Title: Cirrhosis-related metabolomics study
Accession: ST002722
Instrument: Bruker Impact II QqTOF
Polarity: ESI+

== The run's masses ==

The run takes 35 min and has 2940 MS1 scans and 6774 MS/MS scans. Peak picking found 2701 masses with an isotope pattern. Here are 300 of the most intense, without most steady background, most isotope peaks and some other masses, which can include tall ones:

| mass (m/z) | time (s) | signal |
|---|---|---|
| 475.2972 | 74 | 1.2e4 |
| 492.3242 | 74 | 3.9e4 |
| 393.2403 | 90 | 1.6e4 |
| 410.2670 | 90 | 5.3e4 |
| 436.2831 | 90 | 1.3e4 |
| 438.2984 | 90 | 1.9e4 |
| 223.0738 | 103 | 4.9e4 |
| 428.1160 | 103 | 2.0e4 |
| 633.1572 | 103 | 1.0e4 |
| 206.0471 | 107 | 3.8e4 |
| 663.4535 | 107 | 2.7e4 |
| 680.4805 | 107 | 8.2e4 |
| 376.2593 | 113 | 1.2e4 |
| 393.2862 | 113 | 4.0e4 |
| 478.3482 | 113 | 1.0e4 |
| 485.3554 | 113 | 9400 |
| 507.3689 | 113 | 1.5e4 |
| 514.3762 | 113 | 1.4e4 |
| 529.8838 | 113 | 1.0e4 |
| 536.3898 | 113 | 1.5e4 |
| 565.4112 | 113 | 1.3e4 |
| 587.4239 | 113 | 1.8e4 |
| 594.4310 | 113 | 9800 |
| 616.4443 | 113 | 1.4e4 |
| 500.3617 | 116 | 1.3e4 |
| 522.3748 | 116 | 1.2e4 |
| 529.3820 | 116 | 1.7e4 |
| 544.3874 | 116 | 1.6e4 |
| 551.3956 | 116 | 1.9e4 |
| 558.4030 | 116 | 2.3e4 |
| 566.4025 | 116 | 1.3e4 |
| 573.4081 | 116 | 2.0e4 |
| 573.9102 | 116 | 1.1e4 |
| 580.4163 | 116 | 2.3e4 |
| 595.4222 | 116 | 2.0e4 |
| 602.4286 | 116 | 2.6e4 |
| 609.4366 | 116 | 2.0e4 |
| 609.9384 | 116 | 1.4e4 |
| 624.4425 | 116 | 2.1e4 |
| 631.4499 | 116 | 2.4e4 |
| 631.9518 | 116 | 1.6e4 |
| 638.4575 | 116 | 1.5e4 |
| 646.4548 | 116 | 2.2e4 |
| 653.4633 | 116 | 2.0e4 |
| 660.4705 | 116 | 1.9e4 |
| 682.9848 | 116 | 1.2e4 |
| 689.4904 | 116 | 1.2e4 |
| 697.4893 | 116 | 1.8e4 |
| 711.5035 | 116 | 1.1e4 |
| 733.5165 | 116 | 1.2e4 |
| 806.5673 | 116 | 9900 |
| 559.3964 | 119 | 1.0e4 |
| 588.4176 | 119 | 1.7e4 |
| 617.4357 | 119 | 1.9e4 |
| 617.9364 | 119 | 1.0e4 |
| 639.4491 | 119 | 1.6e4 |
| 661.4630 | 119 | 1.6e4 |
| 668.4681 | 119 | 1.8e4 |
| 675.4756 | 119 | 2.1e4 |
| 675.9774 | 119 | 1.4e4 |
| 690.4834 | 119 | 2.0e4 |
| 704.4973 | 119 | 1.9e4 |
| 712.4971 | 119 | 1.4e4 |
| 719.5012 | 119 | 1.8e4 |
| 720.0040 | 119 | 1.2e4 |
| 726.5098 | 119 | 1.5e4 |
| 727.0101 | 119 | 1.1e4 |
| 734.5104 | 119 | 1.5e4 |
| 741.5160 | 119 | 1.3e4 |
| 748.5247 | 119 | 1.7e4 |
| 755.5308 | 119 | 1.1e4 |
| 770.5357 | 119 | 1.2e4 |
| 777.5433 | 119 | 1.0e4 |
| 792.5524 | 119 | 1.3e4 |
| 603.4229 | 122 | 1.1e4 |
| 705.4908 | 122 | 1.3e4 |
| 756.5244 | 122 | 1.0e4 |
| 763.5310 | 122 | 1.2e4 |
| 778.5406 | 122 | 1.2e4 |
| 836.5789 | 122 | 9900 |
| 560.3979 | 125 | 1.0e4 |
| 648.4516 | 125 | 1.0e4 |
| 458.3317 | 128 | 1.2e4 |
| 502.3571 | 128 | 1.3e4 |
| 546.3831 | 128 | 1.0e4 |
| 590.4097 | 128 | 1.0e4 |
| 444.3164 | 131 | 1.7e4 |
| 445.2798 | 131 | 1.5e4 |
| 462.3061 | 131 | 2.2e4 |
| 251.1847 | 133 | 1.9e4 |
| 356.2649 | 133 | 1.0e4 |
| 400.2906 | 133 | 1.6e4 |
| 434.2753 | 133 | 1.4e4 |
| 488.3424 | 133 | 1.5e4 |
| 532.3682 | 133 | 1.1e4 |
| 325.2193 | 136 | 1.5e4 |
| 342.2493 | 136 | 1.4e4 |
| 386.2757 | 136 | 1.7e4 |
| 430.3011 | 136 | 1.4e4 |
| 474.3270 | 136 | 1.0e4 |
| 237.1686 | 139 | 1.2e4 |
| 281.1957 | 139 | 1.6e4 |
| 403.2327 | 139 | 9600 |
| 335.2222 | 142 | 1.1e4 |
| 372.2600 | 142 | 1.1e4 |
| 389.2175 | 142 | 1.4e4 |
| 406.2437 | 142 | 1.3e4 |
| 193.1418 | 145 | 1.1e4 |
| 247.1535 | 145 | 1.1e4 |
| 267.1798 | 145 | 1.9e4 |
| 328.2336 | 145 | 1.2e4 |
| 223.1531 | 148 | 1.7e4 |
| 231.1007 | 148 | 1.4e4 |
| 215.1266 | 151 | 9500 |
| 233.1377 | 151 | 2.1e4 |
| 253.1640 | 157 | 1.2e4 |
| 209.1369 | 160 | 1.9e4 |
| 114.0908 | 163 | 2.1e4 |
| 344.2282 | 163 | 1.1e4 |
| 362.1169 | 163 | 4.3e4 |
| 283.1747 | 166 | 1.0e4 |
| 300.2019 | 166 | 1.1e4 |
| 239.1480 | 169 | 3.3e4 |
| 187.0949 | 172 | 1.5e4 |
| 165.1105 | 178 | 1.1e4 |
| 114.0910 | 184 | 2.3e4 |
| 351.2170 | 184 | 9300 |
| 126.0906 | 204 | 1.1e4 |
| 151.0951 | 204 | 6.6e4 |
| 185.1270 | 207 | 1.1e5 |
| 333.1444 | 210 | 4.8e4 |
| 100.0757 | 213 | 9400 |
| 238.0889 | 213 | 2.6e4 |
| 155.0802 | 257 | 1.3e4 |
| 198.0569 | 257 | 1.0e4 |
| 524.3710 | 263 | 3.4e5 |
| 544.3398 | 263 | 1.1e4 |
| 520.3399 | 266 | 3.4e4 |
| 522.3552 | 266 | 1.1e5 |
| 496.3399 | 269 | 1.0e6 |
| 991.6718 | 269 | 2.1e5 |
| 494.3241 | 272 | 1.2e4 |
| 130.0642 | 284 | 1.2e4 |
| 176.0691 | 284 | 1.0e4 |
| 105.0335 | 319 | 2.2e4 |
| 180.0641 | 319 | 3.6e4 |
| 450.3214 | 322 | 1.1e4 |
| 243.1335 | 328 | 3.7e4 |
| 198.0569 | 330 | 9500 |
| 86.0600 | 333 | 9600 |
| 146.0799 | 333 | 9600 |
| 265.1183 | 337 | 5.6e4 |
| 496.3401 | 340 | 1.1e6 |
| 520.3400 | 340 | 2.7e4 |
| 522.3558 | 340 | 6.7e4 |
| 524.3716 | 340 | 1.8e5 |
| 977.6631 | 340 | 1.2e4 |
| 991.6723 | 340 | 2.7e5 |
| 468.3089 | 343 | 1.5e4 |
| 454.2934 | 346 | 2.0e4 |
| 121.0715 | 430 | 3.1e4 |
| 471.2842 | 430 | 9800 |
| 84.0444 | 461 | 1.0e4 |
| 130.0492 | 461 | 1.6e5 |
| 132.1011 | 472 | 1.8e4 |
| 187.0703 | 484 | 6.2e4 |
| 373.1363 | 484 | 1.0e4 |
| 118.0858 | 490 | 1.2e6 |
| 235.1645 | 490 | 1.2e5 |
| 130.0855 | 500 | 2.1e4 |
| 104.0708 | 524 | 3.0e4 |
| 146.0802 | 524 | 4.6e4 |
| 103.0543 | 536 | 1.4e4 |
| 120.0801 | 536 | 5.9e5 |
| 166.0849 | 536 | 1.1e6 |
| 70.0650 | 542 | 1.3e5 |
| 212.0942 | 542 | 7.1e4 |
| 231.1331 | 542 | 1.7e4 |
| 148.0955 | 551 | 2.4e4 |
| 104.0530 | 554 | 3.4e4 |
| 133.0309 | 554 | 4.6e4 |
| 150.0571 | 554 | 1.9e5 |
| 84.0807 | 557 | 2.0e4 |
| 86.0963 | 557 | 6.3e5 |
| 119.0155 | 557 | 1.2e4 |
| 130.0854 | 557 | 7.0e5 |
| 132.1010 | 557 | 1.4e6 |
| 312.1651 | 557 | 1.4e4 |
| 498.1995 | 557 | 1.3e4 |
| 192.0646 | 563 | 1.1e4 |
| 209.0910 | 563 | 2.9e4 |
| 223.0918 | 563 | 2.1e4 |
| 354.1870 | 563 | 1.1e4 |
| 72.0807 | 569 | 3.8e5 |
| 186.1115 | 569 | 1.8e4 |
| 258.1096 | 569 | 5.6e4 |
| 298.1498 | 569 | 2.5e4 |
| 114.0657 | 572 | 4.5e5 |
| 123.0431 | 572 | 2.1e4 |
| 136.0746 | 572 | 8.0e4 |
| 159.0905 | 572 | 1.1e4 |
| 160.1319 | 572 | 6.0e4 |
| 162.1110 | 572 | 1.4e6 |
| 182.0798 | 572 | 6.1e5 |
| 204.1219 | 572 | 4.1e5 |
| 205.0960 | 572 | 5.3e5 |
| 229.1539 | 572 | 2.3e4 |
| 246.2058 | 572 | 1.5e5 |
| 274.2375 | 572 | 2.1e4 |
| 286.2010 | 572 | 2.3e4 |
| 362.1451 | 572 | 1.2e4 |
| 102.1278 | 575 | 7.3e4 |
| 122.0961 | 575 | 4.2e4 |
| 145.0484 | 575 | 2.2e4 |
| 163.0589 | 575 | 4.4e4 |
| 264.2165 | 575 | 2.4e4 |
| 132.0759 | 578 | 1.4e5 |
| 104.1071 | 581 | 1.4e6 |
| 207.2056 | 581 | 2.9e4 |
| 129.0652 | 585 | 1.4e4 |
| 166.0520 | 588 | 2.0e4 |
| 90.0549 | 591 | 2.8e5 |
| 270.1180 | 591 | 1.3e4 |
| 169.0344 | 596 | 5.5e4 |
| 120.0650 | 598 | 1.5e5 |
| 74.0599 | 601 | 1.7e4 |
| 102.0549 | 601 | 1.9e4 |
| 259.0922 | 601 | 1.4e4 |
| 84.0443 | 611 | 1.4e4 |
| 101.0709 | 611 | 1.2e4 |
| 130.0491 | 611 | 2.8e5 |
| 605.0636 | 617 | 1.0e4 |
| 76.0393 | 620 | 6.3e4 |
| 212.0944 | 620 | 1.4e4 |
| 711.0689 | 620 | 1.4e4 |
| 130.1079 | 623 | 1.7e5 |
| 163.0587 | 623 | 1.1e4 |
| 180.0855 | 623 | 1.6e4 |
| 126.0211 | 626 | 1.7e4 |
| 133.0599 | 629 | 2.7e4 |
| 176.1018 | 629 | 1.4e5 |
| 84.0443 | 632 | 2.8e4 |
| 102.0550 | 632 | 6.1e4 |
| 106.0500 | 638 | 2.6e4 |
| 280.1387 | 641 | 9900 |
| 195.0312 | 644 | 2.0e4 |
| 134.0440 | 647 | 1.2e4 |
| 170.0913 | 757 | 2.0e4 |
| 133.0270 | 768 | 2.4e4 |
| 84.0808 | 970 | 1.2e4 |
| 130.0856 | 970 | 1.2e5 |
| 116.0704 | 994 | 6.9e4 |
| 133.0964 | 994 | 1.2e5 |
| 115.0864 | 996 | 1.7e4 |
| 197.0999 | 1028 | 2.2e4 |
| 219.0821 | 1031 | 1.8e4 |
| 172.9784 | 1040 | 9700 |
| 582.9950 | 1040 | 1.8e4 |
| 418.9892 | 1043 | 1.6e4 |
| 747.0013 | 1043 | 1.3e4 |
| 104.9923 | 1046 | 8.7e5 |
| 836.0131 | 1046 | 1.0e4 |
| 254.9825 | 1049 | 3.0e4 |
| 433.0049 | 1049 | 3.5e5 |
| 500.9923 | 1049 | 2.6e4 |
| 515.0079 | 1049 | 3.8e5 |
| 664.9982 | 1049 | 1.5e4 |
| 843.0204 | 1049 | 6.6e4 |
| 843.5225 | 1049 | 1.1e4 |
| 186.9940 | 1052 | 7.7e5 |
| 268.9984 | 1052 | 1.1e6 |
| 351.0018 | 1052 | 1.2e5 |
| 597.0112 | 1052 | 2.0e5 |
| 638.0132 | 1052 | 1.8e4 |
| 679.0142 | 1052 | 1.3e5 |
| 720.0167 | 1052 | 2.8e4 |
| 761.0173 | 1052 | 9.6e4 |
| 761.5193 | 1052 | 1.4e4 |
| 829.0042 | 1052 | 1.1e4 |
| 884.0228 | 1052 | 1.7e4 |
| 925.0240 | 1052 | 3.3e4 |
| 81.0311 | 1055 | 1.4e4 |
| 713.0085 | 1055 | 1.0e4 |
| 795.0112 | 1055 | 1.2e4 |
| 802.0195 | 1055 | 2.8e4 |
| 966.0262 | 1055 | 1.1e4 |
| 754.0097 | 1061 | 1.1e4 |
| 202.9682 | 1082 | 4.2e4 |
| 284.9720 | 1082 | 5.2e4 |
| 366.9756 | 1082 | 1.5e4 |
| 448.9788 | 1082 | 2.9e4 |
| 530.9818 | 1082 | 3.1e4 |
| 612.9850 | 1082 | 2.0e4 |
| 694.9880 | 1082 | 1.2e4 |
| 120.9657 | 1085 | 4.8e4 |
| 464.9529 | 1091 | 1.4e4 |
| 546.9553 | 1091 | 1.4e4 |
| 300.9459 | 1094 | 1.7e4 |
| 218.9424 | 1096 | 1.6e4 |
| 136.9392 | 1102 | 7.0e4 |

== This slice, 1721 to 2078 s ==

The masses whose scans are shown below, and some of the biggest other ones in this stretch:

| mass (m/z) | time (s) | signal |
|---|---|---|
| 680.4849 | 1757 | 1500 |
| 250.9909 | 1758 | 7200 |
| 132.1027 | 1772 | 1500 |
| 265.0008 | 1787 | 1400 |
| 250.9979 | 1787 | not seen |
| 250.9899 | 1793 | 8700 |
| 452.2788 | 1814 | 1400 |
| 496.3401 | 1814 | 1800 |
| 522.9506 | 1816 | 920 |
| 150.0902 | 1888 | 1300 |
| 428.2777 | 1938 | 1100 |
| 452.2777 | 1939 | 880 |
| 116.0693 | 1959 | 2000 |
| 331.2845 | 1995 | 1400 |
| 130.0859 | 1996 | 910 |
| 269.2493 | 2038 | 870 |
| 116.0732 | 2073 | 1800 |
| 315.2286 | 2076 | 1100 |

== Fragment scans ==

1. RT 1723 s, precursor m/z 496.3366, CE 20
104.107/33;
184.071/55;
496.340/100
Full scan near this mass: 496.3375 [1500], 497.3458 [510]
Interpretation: The ion is C24H51NO7P+. Likely class: Glycerophospholipids.
Assigned peaks:
- 496.340 = precursor
- 184.071 = C5H15NO4P+
- 104.107 = C5H14NO+

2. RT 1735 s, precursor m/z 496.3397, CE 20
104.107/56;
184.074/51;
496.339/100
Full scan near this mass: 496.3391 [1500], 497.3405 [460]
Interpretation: The ion is C24H51NO7P+. Likely class: Glycerophospholipids. A better scan would help confirm this.
Assigned peaks:
- 496.339 = precursor
- 104.107 = C5H14NO+

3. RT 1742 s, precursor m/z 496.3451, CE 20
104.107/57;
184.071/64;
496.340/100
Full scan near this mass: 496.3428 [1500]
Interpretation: Ion formula probably C24H51NO7P+. Likely class: Glycerophospholipids.
Assigned peaks:
- 496.340 = precursor
- 104.107 = C5H14NO+

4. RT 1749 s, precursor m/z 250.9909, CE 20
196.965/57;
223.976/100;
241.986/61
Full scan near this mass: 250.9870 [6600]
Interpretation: Reads as inorganic or metal-containing ion. A better scan would help confirm this.

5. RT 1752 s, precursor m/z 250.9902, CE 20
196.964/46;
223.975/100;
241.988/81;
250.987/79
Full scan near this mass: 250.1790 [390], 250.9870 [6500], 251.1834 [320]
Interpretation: Reads as inorganic or metal-containing ion. A better scan would help confirm this.

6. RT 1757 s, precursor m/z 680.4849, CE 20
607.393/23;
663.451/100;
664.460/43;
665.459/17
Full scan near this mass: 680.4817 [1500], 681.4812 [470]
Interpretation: [M+NH4]+ of C42H63O4P; best candidate, uncertain: Tris(2,4-di-tert-butylphenyl)phosphate, CC(C)(C)c1ccc(OP(=O)(Oc2ccc(C(C)(C)C)cc2C(C)(C)C)Oc2ccc(C(C)(C)C)cc2C(C)(C)C)c(C(C)(C)C)c1.
Assigned peaks:
- 663.451 = C42H64O4P+ (NH3 lost)
- 607.393 = C38H56O4P+ (C4H11N lost)
Candidates for C42H63O4P [M+NH4]+, with the chance of each:
- Tris(2,4-di-tert-butylphenyl)phosphate, CC(C)(C)c1ccc(OP(=O)(Oc2ccc(C(C)(C)C)cc2C(C)(C)C)Oc2ccc(C(C)(C)C)cc2C(C)(C)C)c(C(C)(C)C)c1 (0.51)
- other (0.49)

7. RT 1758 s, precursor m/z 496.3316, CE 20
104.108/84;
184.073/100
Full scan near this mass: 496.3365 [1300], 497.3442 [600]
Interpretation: The ion is C24H51NO7P+. Likely class: Glycerophospholipids.
Assigned peaks:
- 184.073 = C5H15NO4P+
- 104.108 = C5H14NO+

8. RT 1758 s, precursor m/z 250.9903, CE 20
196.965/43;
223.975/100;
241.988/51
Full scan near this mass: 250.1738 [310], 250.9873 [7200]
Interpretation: Reads as inorganic or metal-containing ion. A better scan would help confirm this.

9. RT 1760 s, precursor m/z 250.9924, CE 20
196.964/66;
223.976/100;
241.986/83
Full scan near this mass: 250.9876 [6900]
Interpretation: Reads as inorganic or metal-containing ion. A better scan would help confirm this.

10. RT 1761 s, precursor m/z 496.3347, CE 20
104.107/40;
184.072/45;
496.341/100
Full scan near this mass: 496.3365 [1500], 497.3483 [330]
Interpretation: The ion is C24H51NO7P+. Likely class: Glycerophospholipids.
Assigned peaks:
- 496.341 = precursor
- 184.072 = C5H15NO4P+
- 104.107 = C5H14NO+

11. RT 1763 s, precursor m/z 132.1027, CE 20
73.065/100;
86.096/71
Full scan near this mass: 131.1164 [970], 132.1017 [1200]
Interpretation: Ion formula probably C6H14NO2+. A better scan would help confirm this.
Assigned peaks:
- 86.096 = C5H12N+ (CH2O2 lost)
- 73.065 = C4H9O+ (C2H5NO lost)

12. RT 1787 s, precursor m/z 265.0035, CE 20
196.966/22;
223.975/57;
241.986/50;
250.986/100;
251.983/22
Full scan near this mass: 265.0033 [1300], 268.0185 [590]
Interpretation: Reads as inorganic or metal-containing ion.

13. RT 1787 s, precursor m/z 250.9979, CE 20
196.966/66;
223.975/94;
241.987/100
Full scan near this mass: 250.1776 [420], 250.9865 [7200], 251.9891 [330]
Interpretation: Reads as inorganic or metal-containing ion.

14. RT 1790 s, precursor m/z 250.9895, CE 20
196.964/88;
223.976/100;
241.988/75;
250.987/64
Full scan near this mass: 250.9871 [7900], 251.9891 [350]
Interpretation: Reads as inorganic or metal-containing ion.

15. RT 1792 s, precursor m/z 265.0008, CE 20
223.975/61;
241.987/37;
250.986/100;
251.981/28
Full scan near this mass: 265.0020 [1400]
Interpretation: Reads as inorganic or metal-containing ion.

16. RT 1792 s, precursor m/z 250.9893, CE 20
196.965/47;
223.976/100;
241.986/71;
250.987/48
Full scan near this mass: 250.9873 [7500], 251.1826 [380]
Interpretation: Reads as inorganic or metal-containing ion.

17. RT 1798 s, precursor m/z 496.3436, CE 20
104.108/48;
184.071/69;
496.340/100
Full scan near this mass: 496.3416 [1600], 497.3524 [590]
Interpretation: Ion formula probably C24H51NO7P+. Likely class: Glycerophospholipids.
Assigned peaks:
- 496.340 = precursor
- 184.071 = C5H15NO4P+
- 104.108 = C5H14NO+

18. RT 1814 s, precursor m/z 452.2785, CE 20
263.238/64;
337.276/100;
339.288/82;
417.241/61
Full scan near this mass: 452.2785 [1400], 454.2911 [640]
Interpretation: Ion formula probably C21H43NO7P+.
Assigned peaks:
- 417.241 = C21H38O6P+ (H2O + NH3 lost)
- 263.238 = C18H31O+

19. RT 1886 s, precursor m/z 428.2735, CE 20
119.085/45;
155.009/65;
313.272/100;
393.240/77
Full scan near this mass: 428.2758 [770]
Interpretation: The ion is C19H43NO7P+.
Assigned peaks:
- 393.240 = C19H38O6P+ (H2O + NH3 lost)
- 155.009 = C3H8O5P+
- 119.085 = C9H11+

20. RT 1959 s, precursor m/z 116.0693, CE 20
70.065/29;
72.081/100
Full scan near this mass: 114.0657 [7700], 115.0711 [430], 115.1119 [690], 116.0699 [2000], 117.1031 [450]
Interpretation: C5H10NO2+; most likely C5H9NO2 as [M+H]+. No structure assigned. A better scan would help confirm this.
Assigned peaks:
- 72.081 = C4H10N+ (CO2 lost)
- 70.065 = C4H8N+ (CH2O2 lost)
Candidates for C5H9NO2 [M+H]+, with the chance of each:
- Proline, O=C(O)C1CCCN1 (0.26)
- 3,5-dimethyl-1,3-oxazolidin-2-one, CC1CN(C)C(=O)O1 (0.05)
- other (0.69)

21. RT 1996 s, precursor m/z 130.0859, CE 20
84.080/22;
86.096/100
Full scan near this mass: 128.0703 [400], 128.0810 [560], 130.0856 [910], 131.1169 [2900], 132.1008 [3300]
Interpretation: The ion is C6H12NO2+.
Assigned peaks:
- 86.096 = C5H12N+ (CO2 lost)
- 84.080 = C5H10N+ (CH2O2 lost)

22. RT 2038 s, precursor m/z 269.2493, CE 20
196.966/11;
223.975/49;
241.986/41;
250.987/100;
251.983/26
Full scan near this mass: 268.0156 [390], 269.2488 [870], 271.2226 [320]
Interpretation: Reads as inorganic or metal-containing ion.

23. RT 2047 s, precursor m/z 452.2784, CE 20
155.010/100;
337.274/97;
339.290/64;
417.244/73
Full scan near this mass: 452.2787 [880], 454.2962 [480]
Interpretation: Ion formula probably C21H43NO7P+.
Assigned peaks:
- 417.244 = C21H38O6P+ (H2O + NH3 lost)
- 155.010 = C3H8O5P+

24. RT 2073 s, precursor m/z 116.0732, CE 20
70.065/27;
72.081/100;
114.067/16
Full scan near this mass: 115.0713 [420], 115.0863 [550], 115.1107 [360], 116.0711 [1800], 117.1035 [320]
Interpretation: C5H10NO2+; most likely C5H9NO2 as [M+H]+. No structure assigned.
Assigned peaks:
- 72.081 = C4H10N+ (CO2 lost)
- 70.065 = C4H8N+ (CH2O2 lost)
Candidates for C5H9NO2 [M+H]+, with the chance of each:
- cyclopropyl(methyl)carbamic acid, CN(C(=O)O)C1CC1 (0.05)
- 4,4-dimethyl-1,3-oxazolidin-2-one, CC1(C)COC(=O)N1 (0.05)
- butylidenecarbamic acid, CCCC=NC(=O)O (0.03)
- other (0.87)

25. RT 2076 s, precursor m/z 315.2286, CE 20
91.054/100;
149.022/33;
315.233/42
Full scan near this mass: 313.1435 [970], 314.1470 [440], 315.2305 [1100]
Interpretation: Ion formula probably C21H31O2+. A better scan would help confirm this.
Assigned peaks:
- 315.233 = precursor
- 91.054 = C7H7+

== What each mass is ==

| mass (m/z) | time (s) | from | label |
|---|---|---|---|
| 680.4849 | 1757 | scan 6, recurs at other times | tentatively Tris(2,4-di-tert-butylphenyl)phosphate, C42H63O4P [M+NH4]+, usually a lab contaminant (perhaps background, or a peak's tail) |
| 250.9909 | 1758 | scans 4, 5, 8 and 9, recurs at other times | probably an inorganic or metal-containing ion (perhaps background, or a peak's tail) |
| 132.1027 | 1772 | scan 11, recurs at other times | tentatively C6H14NO2+ (perhaps background, or a peak's tail) |
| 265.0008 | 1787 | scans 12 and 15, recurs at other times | probably an inorganic or metal-containing ion (perhaps background, or a peak's tail) |
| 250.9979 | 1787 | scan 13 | probably an inorganic or metal-containing ion (not in the survey scan, so doubtful) |
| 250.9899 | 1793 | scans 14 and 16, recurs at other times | probably an inorganic or metal-containing ion (perhaps background, or a peak's tail) |
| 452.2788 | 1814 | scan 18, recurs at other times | tentatively C21H43NO7P+ (perhaps background, or a peak's tail) |
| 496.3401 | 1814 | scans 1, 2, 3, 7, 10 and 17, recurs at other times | C24H51NO7P+ (perhaps background, or a peak's tail) |
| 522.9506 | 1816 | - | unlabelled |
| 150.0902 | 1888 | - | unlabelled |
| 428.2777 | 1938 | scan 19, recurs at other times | C19H43NO7P+ (perhaps background, or a peak's tail) |
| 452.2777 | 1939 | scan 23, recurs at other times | tentatively C21H43NO7P+ (perhaps background, or a peak's tail) |
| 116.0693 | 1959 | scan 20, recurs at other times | probably C5H9NO2 [M+H]+ (perhaps background, or a peak's tail) |
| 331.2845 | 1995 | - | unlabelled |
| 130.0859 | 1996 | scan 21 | C6H12NO2+ |
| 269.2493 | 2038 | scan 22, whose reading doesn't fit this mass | unlabelled |
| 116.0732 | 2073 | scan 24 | probably C5H9NO2 [M+H]+ |
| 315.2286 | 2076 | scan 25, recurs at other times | tentatively C21H31O2+ (perhaps background, or a peak's tail) |